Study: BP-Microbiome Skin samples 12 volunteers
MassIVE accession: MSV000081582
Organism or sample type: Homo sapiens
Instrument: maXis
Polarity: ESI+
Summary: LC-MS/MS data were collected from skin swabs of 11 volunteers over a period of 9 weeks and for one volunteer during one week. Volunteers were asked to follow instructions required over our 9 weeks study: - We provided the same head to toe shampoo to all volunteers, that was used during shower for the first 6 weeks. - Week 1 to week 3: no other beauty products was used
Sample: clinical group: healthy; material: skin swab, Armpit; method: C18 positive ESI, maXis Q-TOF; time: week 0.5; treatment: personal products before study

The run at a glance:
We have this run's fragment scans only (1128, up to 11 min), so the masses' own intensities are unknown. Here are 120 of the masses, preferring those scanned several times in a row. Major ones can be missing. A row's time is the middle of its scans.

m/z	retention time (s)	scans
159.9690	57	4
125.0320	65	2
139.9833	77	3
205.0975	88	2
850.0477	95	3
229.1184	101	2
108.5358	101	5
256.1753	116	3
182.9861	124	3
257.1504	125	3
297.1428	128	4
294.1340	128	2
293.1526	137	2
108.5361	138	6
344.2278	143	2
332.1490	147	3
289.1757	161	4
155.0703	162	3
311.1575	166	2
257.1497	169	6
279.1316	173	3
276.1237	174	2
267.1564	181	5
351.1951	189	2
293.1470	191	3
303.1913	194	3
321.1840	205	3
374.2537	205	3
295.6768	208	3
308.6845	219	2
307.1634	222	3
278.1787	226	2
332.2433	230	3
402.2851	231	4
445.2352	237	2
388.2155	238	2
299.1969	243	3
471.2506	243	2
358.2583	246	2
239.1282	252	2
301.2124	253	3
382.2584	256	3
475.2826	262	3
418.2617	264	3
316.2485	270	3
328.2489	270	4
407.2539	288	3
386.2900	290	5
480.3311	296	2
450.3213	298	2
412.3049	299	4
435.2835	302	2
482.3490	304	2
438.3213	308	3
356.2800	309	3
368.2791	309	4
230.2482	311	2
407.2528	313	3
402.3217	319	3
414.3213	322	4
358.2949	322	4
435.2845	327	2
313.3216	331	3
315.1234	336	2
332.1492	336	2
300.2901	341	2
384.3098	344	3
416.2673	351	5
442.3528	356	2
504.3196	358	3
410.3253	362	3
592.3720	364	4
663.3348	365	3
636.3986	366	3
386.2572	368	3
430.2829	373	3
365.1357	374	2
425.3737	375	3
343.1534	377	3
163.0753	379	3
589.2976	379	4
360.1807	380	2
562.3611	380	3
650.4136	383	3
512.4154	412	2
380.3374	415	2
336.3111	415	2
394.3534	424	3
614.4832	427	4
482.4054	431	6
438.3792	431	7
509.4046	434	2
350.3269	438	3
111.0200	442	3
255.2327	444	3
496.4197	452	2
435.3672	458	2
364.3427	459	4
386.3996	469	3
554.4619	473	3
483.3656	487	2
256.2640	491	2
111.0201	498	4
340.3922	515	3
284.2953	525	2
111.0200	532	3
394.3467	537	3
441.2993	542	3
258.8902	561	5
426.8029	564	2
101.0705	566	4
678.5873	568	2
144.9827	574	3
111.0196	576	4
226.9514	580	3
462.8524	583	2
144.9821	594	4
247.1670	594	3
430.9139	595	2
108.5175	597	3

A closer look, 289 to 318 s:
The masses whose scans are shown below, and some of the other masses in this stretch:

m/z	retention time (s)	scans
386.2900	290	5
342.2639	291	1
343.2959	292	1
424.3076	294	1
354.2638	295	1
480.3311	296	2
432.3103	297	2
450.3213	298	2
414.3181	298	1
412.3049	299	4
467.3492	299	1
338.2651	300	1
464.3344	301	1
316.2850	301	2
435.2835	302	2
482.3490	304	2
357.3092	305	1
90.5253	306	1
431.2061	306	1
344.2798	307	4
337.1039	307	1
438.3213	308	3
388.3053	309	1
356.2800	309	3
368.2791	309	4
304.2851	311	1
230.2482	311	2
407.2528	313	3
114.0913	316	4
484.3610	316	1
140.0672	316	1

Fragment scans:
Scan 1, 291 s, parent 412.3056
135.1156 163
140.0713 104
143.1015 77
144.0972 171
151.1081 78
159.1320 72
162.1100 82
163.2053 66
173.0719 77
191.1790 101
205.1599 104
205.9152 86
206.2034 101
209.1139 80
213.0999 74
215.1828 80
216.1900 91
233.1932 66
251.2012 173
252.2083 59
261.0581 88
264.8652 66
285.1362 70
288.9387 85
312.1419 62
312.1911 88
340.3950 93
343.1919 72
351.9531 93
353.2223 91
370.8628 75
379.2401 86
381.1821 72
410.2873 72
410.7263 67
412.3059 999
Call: Ion formula probably C23H42NO5+.

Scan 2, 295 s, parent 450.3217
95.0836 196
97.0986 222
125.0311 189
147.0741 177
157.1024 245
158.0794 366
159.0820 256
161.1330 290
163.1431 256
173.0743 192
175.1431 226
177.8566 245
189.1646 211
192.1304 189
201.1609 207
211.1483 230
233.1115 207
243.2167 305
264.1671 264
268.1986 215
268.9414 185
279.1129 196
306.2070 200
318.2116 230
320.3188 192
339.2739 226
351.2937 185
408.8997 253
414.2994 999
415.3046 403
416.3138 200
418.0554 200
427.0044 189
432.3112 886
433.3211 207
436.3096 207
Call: Composition C26H44NO5+; not identified further.

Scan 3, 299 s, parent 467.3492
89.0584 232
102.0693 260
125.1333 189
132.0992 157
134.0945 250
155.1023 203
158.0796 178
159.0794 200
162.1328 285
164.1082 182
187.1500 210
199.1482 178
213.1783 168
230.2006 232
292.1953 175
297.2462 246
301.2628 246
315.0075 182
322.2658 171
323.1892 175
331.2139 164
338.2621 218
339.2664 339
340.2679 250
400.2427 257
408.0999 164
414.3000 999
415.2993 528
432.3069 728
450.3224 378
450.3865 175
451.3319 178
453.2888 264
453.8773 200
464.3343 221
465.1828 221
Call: [M+NH4]+ of C26H43NO5; probably glycodeoxycholic acid, CC(CCC(=O)NCC(=O)O)C1CCC2C3CCC4CC(O)CCC4(C)C3CC(O)C12C or a near isomer. Estimated probability 0.75. Likely class: Steroids and steroid derivatives.
Annotated peaks: 125.1333 C9H17+; 158.0796 C7H12NO3+; 159.0794 C11H11O+; 164.1082 C10H14NO+; 199.1482 C15H19+; 301.2628 C20H33N2+; 414.3000 C26H40NO3+ loss of 2 H2O + NH3; 432.3069 C26H42NO4+ loss of H2O + NH3; 450.3224 C26H44NO5+ loss of NH3
Possible structures for C26H43NO5 [M+NH4]+ (probability): glycodeoxycholic acid, CC(CCC(=O)NCC(=O)O)C1CCC2C3CCC4CC(O)CCC4(C)C3CC(O)C12C, p=32%; Glycohyodeoxycholic acid, CC(CCC(=O)NCC(=O)O)C1CCC2C3CC(O)C4CC(O)CCC4(C)C3CCC12C, p=6%; other, p=62%

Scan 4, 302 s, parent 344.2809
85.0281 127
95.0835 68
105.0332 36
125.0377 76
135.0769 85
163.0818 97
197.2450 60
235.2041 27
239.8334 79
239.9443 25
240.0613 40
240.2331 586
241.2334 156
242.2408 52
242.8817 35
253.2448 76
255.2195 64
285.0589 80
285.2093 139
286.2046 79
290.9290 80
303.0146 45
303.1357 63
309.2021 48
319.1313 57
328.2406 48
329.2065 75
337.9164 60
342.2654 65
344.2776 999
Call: Ion formula probably C19H38NO4+.

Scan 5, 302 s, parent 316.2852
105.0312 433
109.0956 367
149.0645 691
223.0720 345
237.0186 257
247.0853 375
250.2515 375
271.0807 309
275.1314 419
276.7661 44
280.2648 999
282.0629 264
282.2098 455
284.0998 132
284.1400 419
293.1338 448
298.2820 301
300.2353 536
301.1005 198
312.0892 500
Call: Ion formula probably C18H38NO3+. Much of the strong signal is not assigned to this ion.

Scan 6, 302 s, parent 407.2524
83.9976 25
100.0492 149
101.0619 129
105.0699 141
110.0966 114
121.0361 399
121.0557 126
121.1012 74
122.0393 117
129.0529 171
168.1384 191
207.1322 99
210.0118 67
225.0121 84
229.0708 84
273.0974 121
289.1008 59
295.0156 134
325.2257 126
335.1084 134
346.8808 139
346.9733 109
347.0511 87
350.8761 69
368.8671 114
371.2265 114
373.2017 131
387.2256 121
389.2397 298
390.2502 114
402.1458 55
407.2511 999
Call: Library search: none. No confident formula. Neutral losses: H2O to 389.2397. Small ions: 121.1012 C9H13+, 110.0966 C7H12N+, 105.0699 C8H9+, 100.0492 C3H6N3O+.

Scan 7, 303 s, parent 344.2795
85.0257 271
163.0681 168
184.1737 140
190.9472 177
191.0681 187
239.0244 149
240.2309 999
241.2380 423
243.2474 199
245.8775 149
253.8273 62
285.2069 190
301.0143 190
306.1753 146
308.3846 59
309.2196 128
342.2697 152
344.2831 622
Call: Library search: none. Tentative formulas, best first: C19H38NO4+ 0.08. Neutral losses: C3H9N to 285.2069.

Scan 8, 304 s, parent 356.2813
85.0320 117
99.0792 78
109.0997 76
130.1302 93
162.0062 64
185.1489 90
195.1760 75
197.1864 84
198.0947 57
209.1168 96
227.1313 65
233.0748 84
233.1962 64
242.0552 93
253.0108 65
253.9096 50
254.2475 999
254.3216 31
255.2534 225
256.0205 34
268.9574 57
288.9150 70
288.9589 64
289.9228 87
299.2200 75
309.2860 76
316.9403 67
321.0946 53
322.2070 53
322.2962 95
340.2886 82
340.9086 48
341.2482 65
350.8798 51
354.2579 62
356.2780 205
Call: Ion formula probably C20H38NO4+. A better scan would help confirm this. Estimated probability 0.87.
Annotated peaks: 99.0792 C6H11O+; 109.0997 C8H13+; 254.2475 C16H32NO+; 299.2200 C17H31O4+ loss of C3H7N; 356.2780 precursor

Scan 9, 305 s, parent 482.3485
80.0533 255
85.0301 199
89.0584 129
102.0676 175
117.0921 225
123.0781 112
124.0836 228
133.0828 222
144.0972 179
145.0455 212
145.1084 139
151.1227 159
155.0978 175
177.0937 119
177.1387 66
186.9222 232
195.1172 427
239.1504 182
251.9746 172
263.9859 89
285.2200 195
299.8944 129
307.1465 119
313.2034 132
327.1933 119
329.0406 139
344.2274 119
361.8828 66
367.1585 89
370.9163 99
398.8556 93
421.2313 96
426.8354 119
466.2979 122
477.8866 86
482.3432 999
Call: Ion formula probably C27H48NO6+. The call may need more than this one scan. Much of the strong signal is not assigned to this ion.

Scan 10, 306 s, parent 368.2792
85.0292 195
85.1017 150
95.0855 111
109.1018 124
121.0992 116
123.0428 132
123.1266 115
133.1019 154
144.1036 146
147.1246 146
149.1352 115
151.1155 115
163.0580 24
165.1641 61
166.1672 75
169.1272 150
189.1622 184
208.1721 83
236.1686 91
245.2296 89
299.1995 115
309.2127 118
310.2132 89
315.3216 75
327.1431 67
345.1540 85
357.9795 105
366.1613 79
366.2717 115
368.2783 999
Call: Ion formula probably C21H38NO4+.

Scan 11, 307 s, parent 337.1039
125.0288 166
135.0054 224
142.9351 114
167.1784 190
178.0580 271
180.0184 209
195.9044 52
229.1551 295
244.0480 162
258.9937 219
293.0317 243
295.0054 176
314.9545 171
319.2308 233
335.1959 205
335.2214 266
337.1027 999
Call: Ion formula probably C18H18NaO5+. Another ion of the same compound would help confirm this. Much of the strong signal is not assigned to this ion.

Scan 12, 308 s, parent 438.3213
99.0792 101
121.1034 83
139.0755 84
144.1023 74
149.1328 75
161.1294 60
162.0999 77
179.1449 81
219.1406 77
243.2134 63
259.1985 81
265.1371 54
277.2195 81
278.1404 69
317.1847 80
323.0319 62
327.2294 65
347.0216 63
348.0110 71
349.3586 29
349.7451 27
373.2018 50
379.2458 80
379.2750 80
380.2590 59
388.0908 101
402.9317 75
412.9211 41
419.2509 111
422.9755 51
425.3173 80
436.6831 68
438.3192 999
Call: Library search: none. No confident formula. Neutral losses: C3H9N to 379.2458. Small ions: 149.1328 C11H17+.

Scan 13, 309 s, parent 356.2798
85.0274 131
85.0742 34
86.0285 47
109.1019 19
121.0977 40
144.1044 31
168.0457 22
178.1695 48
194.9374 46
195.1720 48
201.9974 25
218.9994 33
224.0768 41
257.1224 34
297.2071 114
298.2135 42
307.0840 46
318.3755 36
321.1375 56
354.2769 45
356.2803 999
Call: Ion formula probably C20H38NO4+.

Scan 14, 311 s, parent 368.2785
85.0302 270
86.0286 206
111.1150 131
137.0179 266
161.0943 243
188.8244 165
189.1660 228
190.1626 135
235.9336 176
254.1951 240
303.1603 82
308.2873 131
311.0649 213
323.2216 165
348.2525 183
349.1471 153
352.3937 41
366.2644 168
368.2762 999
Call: Ion formula probably C21H38NO4+. A better scan would help confirm this. Much of the strong signal is not assigned to this ion.

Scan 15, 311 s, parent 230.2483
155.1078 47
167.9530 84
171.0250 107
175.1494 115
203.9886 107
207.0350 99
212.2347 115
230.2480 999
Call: Ion formula probably C14H32NO+. A better scan would help confirm this.

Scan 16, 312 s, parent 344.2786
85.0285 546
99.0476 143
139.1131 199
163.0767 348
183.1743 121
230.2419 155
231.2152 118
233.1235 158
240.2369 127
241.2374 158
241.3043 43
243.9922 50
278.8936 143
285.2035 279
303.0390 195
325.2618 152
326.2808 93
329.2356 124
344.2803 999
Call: Ion formula probably C19H38NO4+. Estimated probability 0.89.
Annotated peaks: 85.0285 C4H5O2+; 139.1131 C9H15O+; 163.0767 C10H11O2+; 183.1743 C12H23O+; 285.2035 C16H29O4+ loss of C3H9N; 344.2803 precursor

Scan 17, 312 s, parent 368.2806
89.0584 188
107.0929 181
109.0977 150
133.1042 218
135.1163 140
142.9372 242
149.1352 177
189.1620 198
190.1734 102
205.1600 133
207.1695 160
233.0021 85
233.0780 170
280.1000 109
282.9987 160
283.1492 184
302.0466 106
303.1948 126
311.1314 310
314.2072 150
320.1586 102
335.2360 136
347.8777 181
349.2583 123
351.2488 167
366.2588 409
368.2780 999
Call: Ion formula probably C21H38NO4+. Much of the strong signal is not assigned to this ion.

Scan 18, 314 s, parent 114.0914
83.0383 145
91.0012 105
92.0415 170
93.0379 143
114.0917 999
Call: Ion formula probably C6H12NO+.

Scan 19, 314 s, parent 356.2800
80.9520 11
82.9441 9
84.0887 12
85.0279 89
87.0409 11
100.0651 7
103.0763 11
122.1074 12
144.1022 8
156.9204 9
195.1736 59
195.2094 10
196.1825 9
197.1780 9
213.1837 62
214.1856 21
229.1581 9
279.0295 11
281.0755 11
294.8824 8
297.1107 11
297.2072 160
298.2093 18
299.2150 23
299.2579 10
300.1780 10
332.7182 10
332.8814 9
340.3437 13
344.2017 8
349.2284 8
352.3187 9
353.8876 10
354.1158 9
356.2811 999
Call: acylcarnitine; CAR 13:1; C20H37NO4; [M+H]+.
Annotated peaks: 85.0279 C4H5O2+; 103.0763 C5H11O2+; 144.1022 C7H14NO2+; 195.1736 C13H23O+; 195.2094 C14H27+; 213.1837 C13H25O2+; 297.2072 C17H29O4+ loss of C3H9N; 299.2579 C18H35O3+ loss of C2H3NO; 356.2811 precursor

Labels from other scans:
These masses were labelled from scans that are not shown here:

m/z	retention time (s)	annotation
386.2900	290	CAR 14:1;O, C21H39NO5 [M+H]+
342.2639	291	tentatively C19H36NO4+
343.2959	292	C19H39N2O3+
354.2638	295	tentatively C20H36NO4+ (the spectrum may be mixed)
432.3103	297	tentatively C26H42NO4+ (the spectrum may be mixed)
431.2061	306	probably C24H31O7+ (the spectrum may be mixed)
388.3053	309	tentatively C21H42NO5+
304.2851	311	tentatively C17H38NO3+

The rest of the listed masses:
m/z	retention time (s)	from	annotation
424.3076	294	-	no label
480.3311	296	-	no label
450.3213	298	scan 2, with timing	probably [M+H]+ of the molecule that gives 467.3492 (likely glycodeoxycholic acid or an isomer)
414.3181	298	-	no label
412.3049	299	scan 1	tentatively C23H42NO5+
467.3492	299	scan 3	likely glycodeoxycholic acid or an isomer, C26H43NO5 [M+NH4]+
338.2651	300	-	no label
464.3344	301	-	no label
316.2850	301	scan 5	tentatively C18H38NO3+ (the spectrum may be mixed)
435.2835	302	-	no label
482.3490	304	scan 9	tentatively C27H48NO6+ (the spectrum may be mixed)
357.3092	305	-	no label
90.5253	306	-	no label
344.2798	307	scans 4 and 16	tentatively C19H38NO4+
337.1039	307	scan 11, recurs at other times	tentatively C18H18NaO5+ (the spectrum may be mixed) (perhaps background, or a peak's tail)
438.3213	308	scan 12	no label
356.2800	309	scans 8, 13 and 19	CAR 13:1, C20H37NO4 [M+H]+
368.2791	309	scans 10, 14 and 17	tentatively C21H38NO4+
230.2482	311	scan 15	tentatively C14H32NO+
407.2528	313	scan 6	no label
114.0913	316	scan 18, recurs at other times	tentatively C6H12NO+ (perhaps background, or a peak's tail)
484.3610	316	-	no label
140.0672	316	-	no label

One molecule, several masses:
- At 299 s, 2 masses probably come from one molecule, likely glycodeoxycholic acid or an isomer (C26H43NO5): 467.3492 [M+NH4]+ and 450.3213 [M+H]+.